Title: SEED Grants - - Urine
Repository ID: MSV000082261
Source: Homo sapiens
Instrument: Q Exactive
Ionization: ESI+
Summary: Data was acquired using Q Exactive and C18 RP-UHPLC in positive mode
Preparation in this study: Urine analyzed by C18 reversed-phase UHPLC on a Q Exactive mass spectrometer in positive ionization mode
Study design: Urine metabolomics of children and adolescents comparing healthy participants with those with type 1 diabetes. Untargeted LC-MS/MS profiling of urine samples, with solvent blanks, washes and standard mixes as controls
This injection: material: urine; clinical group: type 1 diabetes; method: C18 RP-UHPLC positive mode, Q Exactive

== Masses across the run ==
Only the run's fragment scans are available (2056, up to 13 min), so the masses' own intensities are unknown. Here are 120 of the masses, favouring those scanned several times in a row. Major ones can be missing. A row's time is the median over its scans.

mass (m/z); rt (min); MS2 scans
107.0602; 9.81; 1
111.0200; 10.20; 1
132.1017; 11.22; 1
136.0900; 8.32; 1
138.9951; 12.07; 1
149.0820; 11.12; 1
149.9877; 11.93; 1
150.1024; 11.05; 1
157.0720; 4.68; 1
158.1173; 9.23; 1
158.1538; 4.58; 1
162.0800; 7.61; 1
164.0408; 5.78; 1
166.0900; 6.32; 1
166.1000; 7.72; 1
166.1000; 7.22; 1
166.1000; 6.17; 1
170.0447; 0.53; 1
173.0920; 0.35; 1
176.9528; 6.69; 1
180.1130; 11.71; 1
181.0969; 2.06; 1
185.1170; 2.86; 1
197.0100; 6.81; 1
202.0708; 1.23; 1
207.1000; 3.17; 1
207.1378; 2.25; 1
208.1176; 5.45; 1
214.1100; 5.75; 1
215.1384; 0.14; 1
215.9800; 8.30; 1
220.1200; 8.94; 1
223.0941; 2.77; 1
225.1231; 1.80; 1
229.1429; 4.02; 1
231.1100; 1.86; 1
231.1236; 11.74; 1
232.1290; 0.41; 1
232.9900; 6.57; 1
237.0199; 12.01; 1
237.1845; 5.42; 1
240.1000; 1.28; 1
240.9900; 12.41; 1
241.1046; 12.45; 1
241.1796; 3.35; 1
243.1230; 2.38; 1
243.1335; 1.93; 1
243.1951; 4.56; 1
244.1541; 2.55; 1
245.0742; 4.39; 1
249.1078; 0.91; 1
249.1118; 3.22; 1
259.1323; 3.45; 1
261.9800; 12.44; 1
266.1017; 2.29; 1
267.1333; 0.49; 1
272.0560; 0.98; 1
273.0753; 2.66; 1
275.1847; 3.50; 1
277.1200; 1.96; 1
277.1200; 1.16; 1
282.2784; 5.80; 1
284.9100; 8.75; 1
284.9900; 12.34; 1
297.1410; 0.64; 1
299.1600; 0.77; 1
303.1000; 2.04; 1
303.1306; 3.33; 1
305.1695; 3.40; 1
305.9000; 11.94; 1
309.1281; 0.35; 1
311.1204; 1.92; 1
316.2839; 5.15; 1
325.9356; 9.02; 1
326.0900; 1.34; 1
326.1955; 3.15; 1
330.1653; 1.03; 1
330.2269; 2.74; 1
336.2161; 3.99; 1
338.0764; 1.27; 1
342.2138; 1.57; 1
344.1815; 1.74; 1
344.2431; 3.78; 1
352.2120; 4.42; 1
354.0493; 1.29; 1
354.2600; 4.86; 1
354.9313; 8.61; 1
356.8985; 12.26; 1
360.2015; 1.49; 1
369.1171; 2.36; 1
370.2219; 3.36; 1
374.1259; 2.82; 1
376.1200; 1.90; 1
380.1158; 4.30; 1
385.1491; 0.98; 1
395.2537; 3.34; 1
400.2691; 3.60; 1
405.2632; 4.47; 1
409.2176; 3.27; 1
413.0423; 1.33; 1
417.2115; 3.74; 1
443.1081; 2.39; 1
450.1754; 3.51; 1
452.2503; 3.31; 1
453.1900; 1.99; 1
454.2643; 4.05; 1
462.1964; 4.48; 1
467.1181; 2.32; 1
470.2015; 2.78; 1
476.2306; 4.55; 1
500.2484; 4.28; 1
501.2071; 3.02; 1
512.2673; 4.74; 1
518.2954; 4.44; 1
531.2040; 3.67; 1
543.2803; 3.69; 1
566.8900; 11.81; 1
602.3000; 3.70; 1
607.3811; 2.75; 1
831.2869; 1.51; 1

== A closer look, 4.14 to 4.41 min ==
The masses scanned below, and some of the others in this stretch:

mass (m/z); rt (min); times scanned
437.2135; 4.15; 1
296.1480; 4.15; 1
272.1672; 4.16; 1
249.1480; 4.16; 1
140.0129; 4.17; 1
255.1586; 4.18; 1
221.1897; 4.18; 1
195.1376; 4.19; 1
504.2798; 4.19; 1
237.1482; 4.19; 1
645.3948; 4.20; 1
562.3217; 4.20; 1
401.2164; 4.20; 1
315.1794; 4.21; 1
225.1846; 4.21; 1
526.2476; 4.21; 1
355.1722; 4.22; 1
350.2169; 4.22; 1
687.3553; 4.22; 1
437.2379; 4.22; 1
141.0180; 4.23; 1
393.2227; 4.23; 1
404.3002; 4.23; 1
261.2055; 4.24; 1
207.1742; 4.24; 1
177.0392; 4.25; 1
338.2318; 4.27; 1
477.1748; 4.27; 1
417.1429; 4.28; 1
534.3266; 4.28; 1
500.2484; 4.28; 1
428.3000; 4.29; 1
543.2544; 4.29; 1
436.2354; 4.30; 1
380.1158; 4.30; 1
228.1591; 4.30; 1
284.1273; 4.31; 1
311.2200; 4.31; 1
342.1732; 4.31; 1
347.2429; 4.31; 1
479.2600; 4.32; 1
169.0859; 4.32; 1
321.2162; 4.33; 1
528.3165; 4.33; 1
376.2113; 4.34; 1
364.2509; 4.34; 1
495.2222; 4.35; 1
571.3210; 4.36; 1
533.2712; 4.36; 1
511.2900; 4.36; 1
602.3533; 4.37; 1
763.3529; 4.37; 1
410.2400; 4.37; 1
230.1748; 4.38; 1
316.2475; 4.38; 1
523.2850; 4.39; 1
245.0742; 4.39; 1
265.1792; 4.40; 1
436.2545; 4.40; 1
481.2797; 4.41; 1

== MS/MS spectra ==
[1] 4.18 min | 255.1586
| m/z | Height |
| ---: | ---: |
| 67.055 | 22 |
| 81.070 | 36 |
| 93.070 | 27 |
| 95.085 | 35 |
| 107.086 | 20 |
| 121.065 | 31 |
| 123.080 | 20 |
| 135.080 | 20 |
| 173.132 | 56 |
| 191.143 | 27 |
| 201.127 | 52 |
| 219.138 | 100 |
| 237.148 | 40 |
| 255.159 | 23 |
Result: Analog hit: FA 18:2;O3 | [M+H-H2O]+ | delta -56.0626 | -C4H8. Ion formula C14H23O4+. Treat the relationship as a lead only.
Peak formulas, by exact mass: 255.159: C14H23O4+ precursor | 237.148: C14H21O3+ | 219.138: C14H19O2+ | 201.127: C14H17O+ | 173.132: C13H17+ | 135.080: C9H11O+ | 123.080: C8H11O+ | 121.065: C8H9O+ | 107.086: C8H11+ | 95.085: C7H11+ | 93.070: C7H9+ | 81.070: C6H9+ | 67.055: C5H7+

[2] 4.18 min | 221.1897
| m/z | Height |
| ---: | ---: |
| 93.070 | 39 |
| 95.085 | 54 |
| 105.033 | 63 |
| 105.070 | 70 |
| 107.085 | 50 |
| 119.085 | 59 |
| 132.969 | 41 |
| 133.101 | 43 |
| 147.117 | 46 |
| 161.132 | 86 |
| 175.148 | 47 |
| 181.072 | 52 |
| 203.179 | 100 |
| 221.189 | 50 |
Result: Likely formula C15H24O ([M+H]+, ion C15H25O+). Confidence 0.85.
Structure candidates for C15H24O [M+H]+, most likely first: b-Caryophyllene oxide, C=C1CCC2OC2(C)CCC2C1CC2(C)C (17%) | something else (83%)
Peak formulas, by exact mass: 221.189: C15H25O+ precursor | 203.179: C15H23+ | 175.148: C13H19+ | 161.132: C12H17+ | 147.117: C11H15+ | 133.101: C10H13+ | 119.085: C9H11+ | 107.085: C8H11+ | 105.070: C8H9+ | 95.085: C7H11+ | 93.070: C7H9+

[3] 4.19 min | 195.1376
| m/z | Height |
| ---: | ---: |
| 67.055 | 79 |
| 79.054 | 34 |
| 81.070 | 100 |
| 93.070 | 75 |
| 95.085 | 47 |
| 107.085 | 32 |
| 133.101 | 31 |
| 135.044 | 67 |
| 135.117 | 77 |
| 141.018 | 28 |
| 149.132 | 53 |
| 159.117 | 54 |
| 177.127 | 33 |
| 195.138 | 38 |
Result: Formula only (level 4): ion C12H19O2+; adduct uncertain.
Peak formulas, by exact mass: 195.138: C12H19O2+ precursor | 177.127: C12H17O+ | 159.117: C12H15+ | 149.132: C11H17+ | 135.117: C10H15+ | 133.101: C10H13+ | 107.085: C8H11+ | 95.085: C7H11+ | 93.070: C7H9+ | 81.070: C6H9+ | 79.054: C6H7+ | 67.055: C5H7+

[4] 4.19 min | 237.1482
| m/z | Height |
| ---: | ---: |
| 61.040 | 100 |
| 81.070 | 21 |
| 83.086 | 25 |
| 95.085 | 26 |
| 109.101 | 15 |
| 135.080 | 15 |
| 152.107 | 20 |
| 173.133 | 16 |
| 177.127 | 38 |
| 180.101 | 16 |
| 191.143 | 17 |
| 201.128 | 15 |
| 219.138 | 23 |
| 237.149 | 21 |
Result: Composition C14H21O3+; not identified further. May be an in-source fragment. Confidence 0.99.
Peak formulas, by exact mass: 237.149: C14H21O3+ precursor | 219.138: C14H19O2+ | 201.128: C14H17O+ | 191.143: C13H19O+ | 177.127: C12H17O+ | 173.133: C13H17+ | 135.080: C9H11O+ | 109.101: C8H13+ | 95.085: C7H11+ | 83.086: C6H11+ | 81.070: C6H9+

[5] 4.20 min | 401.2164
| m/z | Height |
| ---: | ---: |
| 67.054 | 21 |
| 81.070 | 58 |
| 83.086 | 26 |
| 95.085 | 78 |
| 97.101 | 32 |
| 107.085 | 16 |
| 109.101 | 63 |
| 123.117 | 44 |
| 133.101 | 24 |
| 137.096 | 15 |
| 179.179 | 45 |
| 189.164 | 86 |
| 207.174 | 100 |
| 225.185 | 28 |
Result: Composition C20H33O8+; not identified further. Confidence 0.91.
Peak formulas, by exact mass: 225.185: C14H25O2+ | 207.174: C14H23O+ | 189.164: C14H21+ | 179.179: C13H23+ | 137.096: C9H13O+ | 133.101: C10H13+ | 123.117: C9H15+ | 109.101: C8H13+ | 107.085: C8H11+ | 97.101: C7H13+ | 95.085: C7H11+ | 83.086: C6H11+ | 81.070: C6H9+ | 67.054: C5H7+

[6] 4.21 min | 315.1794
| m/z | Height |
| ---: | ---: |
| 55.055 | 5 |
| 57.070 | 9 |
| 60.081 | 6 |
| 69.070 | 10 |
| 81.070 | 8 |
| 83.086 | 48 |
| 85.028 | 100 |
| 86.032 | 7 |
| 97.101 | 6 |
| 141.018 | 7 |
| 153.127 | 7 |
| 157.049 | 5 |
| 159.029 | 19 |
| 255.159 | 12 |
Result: Tentative composition C16H27O6+. Confidence 0.80.
Peak formulas, by exact mass: 255.159: C14H23O4+ | 159.029: C6H7O5+ | 157.049: C7H9O4+ | 153.127: C10H17O+ | 141.018: C6H5O4+ | 97.101: C7H13+ | 85.028: C4H5O2+ | 83.086: C6H11+ | 81.070: C6H9+ | 69.070: C5H9+ | 57.070: C4H9+ | 55.055: C4H7+

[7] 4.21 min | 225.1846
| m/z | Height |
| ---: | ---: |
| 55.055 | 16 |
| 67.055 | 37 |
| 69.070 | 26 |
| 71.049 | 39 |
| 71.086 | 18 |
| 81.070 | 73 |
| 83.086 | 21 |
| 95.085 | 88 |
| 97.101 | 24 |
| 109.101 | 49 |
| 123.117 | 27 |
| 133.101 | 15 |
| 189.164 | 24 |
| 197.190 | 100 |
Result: Composition C14H25O2+; not identified further. Confidence 1.00. Likely class: Fatty Acyls.
Peak formulas, by exact mass: 197.190: C13H25O+ | 189.164: C14H21+ | 123.117: C9H15+ | 109.101: C8H13+ | 97.101: C7H13+ | 95.085: C7H11+ | 83.086: C6H11+ | 81.070: C6H9+ | 71.086: C5H11+ | 71.049: C4H7O+ | 69.070: C5H9+ | 67.055: C5H7+ | 55.055: C4H7+

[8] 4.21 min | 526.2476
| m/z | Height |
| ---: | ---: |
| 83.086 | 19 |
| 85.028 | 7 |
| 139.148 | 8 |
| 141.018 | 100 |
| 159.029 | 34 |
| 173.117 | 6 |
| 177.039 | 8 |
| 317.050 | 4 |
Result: Likely formula C22H36O13 ([M+NH4]+, ion C22H40NO13+). Confidence 0.93.
Peak formulas, by exact mass: 177.039: C6H9O6+ | 173.117: C9H17O3+ | 159.029: C6H7O5+ | 141.018: C6H5O4+ | 139.148: C10H19+ | 85.028: C4H5O2+ | 83.086: C6H11+

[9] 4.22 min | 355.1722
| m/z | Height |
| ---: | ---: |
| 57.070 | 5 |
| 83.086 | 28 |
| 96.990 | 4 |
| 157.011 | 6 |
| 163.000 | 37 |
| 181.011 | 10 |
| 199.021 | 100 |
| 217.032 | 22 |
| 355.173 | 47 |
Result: Likely formula C16H28O7 ([M+Na]+, ion C16H28NaO7+). Confidence 0.99. Likely class: Organooxygen compounds.
Structure candidates for C16H28O7 [M+Na]+, most likely first: CC1CCC(C(C)C)C(OC2OC(C(=O)O)C(O)C(O)C2O)C1 (42%) | something else (58%)
Peak formulas, by exact mass: 355.173: C16H28NaO7+ precursor | 217.032: C6H10NaO7+ | 199.021: C6H8NaO6+ | 181.011: C6H6NaO5+ | 157.011: C4H6NaO5+ | 96.990: C2H2NaO3+ | 83.086: C6H11+ | 57.070: C4H9+

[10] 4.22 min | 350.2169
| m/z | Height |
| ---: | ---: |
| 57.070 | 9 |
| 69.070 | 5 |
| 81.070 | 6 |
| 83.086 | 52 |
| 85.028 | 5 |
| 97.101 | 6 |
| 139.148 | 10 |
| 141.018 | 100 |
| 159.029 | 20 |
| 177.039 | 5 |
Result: Elutes with scan 9, and together they fit one molecule, C16H28O7, as [M+Na]+ there and [M+NH4]+ here. That would make the ion C16H32NO7+.
Structure candidates for C16H28O7 [M+NH4]+, most likely first: CC1CCC(C(C)C)C(OC2OC(C(=O)O)C(O)C(O)C2O)C1 (27%) | something else (73%)
Peak formulas, by exact mass: 177.039: C6H9O6+ | 159.029: C6H7O5+ | 141.018: C6H5O4+ | 139.148: C10H19+ | 97.101: C7H13+ | 85.028: C4H5O2+ | 83.086: C6H11+ | 81.070: C6H9+ | 69.070: C5H9+ | 57.070: C4H9+

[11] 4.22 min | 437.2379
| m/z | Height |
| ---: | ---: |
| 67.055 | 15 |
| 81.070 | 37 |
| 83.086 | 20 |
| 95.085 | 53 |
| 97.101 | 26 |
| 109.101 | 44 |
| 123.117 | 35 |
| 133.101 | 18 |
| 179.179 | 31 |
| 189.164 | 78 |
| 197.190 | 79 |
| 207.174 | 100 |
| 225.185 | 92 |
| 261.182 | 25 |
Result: Likely formula C20H36O10 ([M+H]+, ion C20H37O10+). Confidence 0.97. Likely class: Fatty Acyls.
Peak formulas, by exact mass: 225.185: C14H25O2+ | 207.174: C14H23O+ | 197.190: C13H25O+ | 189.164: C14H21+ | 179.179: C13H23+ | 133.101: C10H13+ | 123.117: C9H15+ | 109.101: C8H13+ | 97.101: C7H13+ | 95.085: C7H11+ | 83.086: C6H11+ | 81.070: C6H9+ | 67.055: C5H7+

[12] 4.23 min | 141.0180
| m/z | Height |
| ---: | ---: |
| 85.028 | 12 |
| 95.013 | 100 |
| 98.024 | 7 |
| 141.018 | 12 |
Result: Level 3: related to the [M+H]+ ion of Phloroglucinol, Oc1cc(O)cc(O)c1, with +O -H2 (+13.9793 Da). Formula C6H4O4, [M+H]+. The scaffold is a hypothesis.
Peak formulas, by exact mass: 141.018: C6H5O4+ precursor | 95.013: C5H3O2+ | 85.028: C4H5O2+

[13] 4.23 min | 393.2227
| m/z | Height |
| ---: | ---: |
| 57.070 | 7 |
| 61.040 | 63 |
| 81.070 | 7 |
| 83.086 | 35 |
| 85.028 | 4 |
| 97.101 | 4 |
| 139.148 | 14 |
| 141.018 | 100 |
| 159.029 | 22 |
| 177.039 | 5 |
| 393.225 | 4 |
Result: By mass alone: 159.029 C6H7O5+, 139.148 C10H19+, 83.086 C6H11+, 81.070 C6H9+, 57.070 C4H9+.

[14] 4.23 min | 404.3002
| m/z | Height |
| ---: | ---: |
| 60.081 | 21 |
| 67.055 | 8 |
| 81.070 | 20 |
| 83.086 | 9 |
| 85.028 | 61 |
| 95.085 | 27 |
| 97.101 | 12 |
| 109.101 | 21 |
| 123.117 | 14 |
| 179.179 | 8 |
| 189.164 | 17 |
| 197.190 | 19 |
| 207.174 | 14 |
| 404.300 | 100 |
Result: Fragments are those of a acylcarnitine. Mass fits CAR 14:0;O2, C21H41NO6, as [M+H]+.
Peak formulas, by exact mass: 404.300: C21H42NO6+ precursor | 207.174: C14H23O+ | 197.190: C13H25O+ | 189.164: C14H21+ | 179.179: C13H23+ | 123.117: C9H15+ | 109.101: C8H13+ | 97.101: C7H13+ | 95.085: C7H11+ | 85.028: C4H5O2+ | 83.086: C6H11+ | 81.070: C6H9+ | 67.055: C5H7+ | 60.081: C3H10N+

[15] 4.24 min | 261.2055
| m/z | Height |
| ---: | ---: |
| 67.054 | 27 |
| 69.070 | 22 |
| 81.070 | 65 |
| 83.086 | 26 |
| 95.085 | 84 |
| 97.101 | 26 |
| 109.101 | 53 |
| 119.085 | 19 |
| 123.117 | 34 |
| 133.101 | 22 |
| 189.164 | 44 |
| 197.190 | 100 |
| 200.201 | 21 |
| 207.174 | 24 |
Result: Likely formula C14H28O4 ([M+H]+, ion C14H29O4+). Confidence 1.00.
Structure candidates for C14H28O4 [M+H]+, most likely first: 2,14-dihydroxytetradecanoic acid, O=C(O)C(O)CCCCCCCCCCCCO (43%) | something else (57%)
Peak formulas, by exact mass: 207.174: C14H23O+ | 197.190: C13H25O+ | 189.164: C14H21+ | 133.101: C10H13+ | 123.117: C9H15+ | 119.085: C9H11+ | 109.101: C8H13+ | 97.101: C7H13+ | 95.085: C7H11+ | 83.086: C6H11+ | 81.070: C6H9+ | 69.070: C5H9+ | 67.054: C5H7+

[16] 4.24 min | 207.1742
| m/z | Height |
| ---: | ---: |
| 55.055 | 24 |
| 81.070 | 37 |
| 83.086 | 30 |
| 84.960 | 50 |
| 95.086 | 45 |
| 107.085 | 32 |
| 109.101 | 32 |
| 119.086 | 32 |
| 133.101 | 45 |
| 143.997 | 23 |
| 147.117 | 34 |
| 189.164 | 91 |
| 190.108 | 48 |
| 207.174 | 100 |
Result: Precursor loses H2O to 189.164. By mass alone: 147.117 C11H15+, 133.101 C10H13+, 119.086 C9H11+, 109.101 C8H13+, 107.085 C8H11+, 95.086 C7H11+, 83.086 C6H11+, 81.070 C6H9+, 55.055 C4H7+.

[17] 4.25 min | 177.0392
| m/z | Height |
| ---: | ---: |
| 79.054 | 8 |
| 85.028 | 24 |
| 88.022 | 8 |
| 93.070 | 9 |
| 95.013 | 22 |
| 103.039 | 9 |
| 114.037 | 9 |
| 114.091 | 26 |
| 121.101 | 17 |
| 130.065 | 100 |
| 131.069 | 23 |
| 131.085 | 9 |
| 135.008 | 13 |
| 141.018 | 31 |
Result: Likely formula C6H8O6 ([M+H]+, ion C6H9O6+). Much of the strong signal is not assigned to this ion.

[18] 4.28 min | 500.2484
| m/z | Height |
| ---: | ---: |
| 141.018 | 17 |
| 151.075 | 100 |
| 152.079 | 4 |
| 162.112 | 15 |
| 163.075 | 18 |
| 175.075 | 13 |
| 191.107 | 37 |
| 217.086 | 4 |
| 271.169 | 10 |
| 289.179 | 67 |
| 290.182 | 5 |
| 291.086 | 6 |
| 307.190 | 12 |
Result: Likely formula C24H34O10 ([M+NH4]+, ion C24H38NO10+). Confidence 0.99.
Peak formulas, by exact mass: 307.190: C18H27O4+ | 289.179: C18H25O3+ | 271.169: C18H23O2+ | 217.086: C13H13O3+ | 191.107: C12H15O2+ | 175.075: C11H11O2+ | 163.075: C10H11O2+ | 162.112: C7H16NO3+ | 151.075: C9H11O2+ | 141.018: C6H5O4+

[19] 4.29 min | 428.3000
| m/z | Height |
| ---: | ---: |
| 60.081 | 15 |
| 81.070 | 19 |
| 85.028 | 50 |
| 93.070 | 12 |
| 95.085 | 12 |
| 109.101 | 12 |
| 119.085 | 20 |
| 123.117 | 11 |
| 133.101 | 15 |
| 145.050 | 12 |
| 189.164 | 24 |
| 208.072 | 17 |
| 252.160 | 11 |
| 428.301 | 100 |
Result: Lipid: CAR 16:2;O2 (C23H41NO6, [M+H]+).
Peak formulas, by exact mass: 428.301: C23H42NO6+ precursor | 252.160: C14H22NO3+ | 189.164: C14H21+ | 145.050: C6H9O4+ | 133.101: C10H13+ | 123.117: C9H15+ | 119.085: C9H11+ | 109.101: C8H13+ | 95.085: C7H11+ | 93.070: C7H9+ | 85.028: C4H5O2+ | 81.070: C6H9+ | 60.081: C3H10N+

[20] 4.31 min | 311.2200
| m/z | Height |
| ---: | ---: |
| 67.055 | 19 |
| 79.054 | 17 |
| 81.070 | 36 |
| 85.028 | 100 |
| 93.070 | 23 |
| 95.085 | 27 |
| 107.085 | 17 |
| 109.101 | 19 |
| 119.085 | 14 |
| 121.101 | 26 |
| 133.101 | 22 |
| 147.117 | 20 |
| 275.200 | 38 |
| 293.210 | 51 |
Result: Composition C18H31O4+; not identified further. Confidence 0.99.
Peak formulas, by exact mass: 293.210: C18H29O3+ | 275.200: C18H27O2+ | 147.117: C11H15+ | 133.101: C10H13+ | 121.101: C9H13+ | 119.085: C9H11+ | 109.101: C8H13+ | 107.085: C8H11+ | 95.085: C7H11+ | 93.070: C7H9+ | 85.028: C4H5O2+ | 81.070: C6H9+ | 79.054: C6H7+ | 67.055: C5H7+

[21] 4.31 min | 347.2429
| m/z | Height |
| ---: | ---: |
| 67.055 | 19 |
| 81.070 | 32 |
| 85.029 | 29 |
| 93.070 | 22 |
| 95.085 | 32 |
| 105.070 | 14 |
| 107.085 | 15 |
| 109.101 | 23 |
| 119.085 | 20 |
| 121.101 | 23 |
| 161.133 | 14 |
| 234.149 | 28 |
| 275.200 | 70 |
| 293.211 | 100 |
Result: Likely formula C18H34O6 ([M+H]+, ion C18H35O6+). Confidence 0.96. Likely class: Fatty Acyls.
Peak formulas, by exact mass: 293.211: C18H29O3+ | 275.200: C18H27O2+ | 161.133: C12H17+ | 121.101: C9H13+ | 119.085: C9H11+ | 109.101: C8H13+ | 107.085: C8H11+ | 105.070: C8H9+ | 95.085: C7H11+ | 93.070: C7H9+ | 85.029: C4H5O2+ | 81.070: C6H9+ | 67.055: C5H7+

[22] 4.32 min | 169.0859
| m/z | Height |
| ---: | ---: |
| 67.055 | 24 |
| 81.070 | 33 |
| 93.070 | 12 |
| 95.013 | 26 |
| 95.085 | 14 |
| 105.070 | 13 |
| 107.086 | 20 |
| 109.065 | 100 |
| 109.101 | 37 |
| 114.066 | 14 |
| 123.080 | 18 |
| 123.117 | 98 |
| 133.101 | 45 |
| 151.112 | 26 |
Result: Precursor loses CH2O2 to 123.080, C2H4O2 to 109.065, CH2O2 + H2O to 105.070, C2H2O3 to 95.085. By mass alone: 123.080 C8H11O+, 114.066 C4H8N3O+, 109.101 C8H13+, 109.065 C7H9O+, 107.086 C8H11+, 105.070 C8H9+, 95.085 C7H11+, 95.013 C5H3O2+, 93.070 C7H9+, 81.070 C6H9+, 67.055 C5H7+.

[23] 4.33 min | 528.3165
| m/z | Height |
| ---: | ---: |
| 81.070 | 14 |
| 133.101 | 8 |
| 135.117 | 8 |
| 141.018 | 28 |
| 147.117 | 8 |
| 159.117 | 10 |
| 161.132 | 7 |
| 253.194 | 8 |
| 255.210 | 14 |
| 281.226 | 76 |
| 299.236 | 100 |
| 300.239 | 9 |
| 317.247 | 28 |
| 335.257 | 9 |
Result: Likely formula C27H42O9 ([M+NH4]+, ion C27H46NO9+). Confidence 0.99. Likely class: Steroids and steroid derivatives.
Peak formulas, by exact mass: 335.257: C21H35O3+ | 317.247: C21H33O2+ | 299.236: C21H31O+ | 281.226: C21H29+ | 255.210: C19H27+ | 253.194: C19H25+ | 161.132: C12H17+ | 159.117: C12H15+ | 147.117: C11H15+ | 141.018: C6H5O4+ | 135.117: C10H15+ | 133.101: C10H13+ | 81.070: C6H9+

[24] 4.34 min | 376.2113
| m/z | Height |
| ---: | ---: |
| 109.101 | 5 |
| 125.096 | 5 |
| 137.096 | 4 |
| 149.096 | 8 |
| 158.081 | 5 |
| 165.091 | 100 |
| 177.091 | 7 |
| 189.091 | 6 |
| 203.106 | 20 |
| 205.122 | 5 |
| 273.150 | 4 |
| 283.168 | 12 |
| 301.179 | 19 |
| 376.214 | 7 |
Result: Composition C21H30NO5+; not identified further. Confidence 0.96.
Peak formulas, by exact mass: 376.214: C21H30NO5+ precursor | 301.179: C19H25O3+ | 283.168: C19H23O2+ | 205.122: C13H17O2+ | 203.106: C13H15O2+ | 189.091: C12H13O2+ | 177.091: C11H13O2+ | 165.091: C10H13O2+ | 158.081: C7H12NO3+ | 149.096: C10H13O+ | 137.096: C9H13O+ | 125.096: C8H13O+ | 109.101: C8H13+

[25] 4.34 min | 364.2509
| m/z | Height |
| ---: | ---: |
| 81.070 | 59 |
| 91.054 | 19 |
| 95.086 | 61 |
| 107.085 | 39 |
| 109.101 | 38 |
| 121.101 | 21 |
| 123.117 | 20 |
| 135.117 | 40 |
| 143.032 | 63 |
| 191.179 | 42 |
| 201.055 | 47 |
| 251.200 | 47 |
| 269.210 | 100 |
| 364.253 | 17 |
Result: By mass alone: 135.117 C10H15+, 123.117 C9H15+, 121.101 C9H13+, 109.101 C8H13+, 107.085 C8H11+, 95.086 C7H11+, 91.054 C7H7+, 81.070 C6H9+.

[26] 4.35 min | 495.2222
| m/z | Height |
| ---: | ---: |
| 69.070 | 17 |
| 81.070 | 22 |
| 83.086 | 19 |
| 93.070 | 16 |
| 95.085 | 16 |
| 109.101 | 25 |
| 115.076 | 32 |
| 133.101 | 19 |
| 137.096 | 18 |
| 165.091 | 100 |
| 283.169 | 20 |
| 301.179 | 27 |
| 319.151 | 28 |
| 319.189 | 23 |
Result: Tentative composition C25H35O10+. Confidence 0.81.
Peak formulas, by exact mass: 319.189: C19H27O4+ | 301.179: C19H25O3+ | 283.169: C19H23O2+ | 165.091: C10H13O2+ | 137.096: C9H13O+ | 133.101: C10H13+ | 115.076: C6H11O2+ | 109.101: C8H13+ | 95.085: C7H11+ | 93.070: C7H9+ | 83.086: C6H11+ | 81.070: C6H9+ | 69.070: C5H9+

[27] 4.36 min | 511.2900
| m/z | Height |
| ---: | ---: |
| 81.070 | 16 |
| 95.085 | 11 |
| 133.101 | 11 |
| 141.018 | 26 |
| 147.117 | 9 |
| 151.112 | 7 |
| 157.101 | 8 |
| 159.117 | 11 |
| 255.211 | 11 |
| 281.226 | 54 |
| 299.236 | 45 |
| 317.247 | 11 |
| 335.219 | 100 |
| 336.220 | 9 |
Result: Comes out with scan 23, and together they fit one molecule, C27H42O9, as [M+NH4]+ there and [M+H]+ here. So this ion is probably C27H43O9+.
Peak formulas, by exact mass: 317.247: C21H33O2+ | 299.236: C21H31O+ | 281.226: C21H29+ | 255.211: C19H27+ | 159.117: C12H15+ | 157.101: C12H13+ | 151.112: C10H15O+ | 147.117: C11H15+ | 141.018: C6H5O4+ | 133.101: C10H13+ | 95.085: C7H11+ | 81.070: C6H9+

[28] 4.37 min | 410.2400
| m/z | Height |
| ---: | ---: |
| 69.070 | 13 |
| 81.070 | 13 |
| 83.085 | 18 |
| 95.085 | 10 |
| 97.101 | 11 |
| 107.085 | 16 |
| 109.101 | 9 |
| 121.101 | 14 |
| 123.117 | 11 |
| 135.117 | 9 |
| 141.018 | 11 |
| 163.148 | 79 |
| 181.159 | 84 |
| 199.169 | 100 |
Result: Likely formula C18H32O9 ([M+NH4]+, ion C18H36NO9+). Confidence 0.98.
Peak formulas, by exact mass: 199.169: C12H23O2+ | 181.159: C12H21O+ | 163.148: C12H19+ | 141.018: C6H5O4+ | 135.117: C10H15+ | 123.117: C9H15+ | 121.101: C9H13+ | 109.101: C8H13+ | 107.085: C8H11+ | 97.101: C7H13+ | 95.085: C7H11+ | 83.085: C6H11+ | 81.070: C6H9+ | 69.070: C5H9+

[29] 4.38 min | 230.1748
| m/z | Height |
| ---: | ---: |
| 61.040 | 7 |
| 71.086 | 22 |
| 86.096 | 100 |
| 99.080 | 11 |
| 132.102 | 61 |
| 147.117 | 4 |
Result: Level 3: related to the [M+H]+ ion of Leu-C7:0, CCCCCCC(=O)NC(CC(C)C)C(=O)O, with -CH2 (-14.0157 Da). That gives C12H23NO3 ([M+H]+). Most simply one CH2 fewer (demethylated form or lower homolog), position undetermined.
Peak formulas, by exact mass: 132.102: C6H14NO2+ | 99.080: C6H11O+ | 86.096: C5H12N+ | 71.086: C5H11+

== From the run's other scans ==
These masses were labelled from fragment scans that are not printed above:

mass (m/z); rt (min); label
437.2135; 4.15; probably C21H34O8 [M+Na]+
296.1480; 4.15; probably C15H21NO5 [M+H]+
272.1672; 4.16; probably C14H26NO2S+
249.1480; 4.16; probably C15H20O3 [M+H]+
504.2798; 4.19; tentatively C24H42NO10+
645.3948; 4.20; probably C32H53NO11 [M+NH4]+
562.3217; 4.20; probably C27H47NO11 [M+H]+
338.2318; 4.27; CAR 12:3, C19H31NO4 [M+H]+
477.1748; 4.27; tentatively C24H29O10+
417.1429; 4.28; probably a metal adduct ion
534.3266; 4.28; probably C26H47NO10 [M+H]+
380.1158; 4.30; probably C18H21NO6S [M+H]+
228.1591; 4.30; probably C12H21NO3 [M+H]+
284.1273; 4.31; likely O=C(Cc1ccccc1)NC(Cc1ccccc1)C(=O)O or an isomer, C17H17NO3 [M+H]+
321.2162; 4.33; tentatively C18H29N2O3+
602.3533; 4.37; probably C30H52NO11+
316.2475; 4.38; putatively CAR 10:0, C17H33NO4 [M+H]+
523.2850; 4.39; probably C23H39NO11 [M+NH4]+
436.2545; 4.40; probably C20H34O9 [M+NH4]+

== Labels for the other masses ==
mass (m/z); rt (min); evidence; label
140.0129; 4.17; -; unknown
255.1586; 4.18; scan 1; C14H23O4+
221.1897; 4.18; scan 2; probably C15H24O [M+H]+
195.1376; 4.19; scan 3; C12H19O2+
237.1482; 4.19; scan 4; C14H21O3+
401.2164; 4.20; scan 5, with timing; probably [M+H-2H2O]+ of the molecule that gives 437.2379 (C20H36O10)
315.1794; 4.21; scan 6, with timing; probably [M+H-H2O]+ of the molecule that gives 350.2169 (C16H28O7)
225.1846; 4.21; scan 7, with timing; probably [M+H-2H2O]+ of the molecule that gives 261.2055 (C14H28O4)
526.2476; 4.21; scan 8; probably C22H36O13 [M+NH4]+
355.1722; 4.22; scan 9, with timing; probably [M+Na]+ of the molecule that gives 350.2169 (C16H28O7)
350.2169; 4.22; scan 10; probably C16H28O7 [M+NH4]+
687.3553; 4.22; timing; probably [2M+Na]+ of the molecule that gives 350.2169 (C16H28O7)
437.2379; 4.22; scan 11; probably C20H36O10 [M+H]+
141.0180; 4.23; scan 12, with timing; probably [M+H-2H2O]+ of the molecule that gives 177.0392 (C6H8O6)
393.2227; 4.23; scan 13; unknown
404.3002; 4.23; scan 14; CAR 14:0;O2, C21H41NO6 [M+H]+
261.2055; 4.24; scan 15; probably C14H28O4 [M+H]+
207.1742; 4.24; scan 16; unknown
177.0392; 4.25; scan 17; probably C6H8O6 [M+H]+ (the spectrum may be mixed)
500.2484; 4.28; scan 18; probably C24H34O10 [M+NH4]+
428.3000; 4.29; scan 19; CAR 16:2;O2, C23H41NO6 [M+H]+
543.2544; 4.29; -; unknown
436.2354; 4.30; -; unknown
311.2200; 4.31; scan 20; C18H31O4+
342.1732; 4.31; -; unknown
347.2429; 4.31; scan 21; probably C18H34O6 [M+H]+
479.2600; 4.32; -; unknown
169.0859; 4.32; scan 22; unknown
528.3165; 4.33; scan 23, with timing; probably [M+NH4]+ of the molecule that gives 511.2900 (C27H42O9)
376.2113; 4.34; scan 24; C21H30NO5+
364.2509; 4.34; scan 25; unknown
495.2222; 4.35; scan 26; tentatively C25H35O10+
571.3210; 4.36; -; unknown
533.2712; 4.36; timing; probably [M+Na]+ of the molecule that gives 511.2900 (C27H42O9)
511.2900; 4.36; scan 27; probably C27H42O9 [M+H]+
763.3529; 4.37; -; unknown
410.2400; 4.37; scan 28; probably C18H32O9 [M+NH4]+
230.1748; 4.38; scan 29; probably C12H23NO3 [M+H]+
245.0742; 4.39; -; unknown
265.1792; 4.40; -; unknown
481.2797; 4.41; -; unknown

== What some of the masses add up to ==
- At 4.22 min, 4 masses probably come from one molecule, C16H28O7: 350.2169 [M+NH4]+, 355.1722 [M+Na]+, 315.1794 [M+H-H2O]+ and 687.3553 [2M+Na]+.
- At 4.22 min, 2 masses probably come from one molecule, C20H36O10: 437.2379 [M+H]+ and 401.2164 [M+H-2H2O]+.
- At 4.24 min, 2 masses probably come from one molecule, C14H28O4: 261.2055 [M+H]+ and 225.1846 [M+H-2H2O]+.
- At 4.25 min, 2 masses probably come from one molecule, C6H8O6: 177.0392 [M+H]+ and 141.0180 [M+H-2H2O]+.
- At 4.36 min, 3 masses probably come from one molecule, C27H42O9: 511.2900 [M+H]+, 533.2712 [M+Na]+ and 528.3165 [M+NH4]+.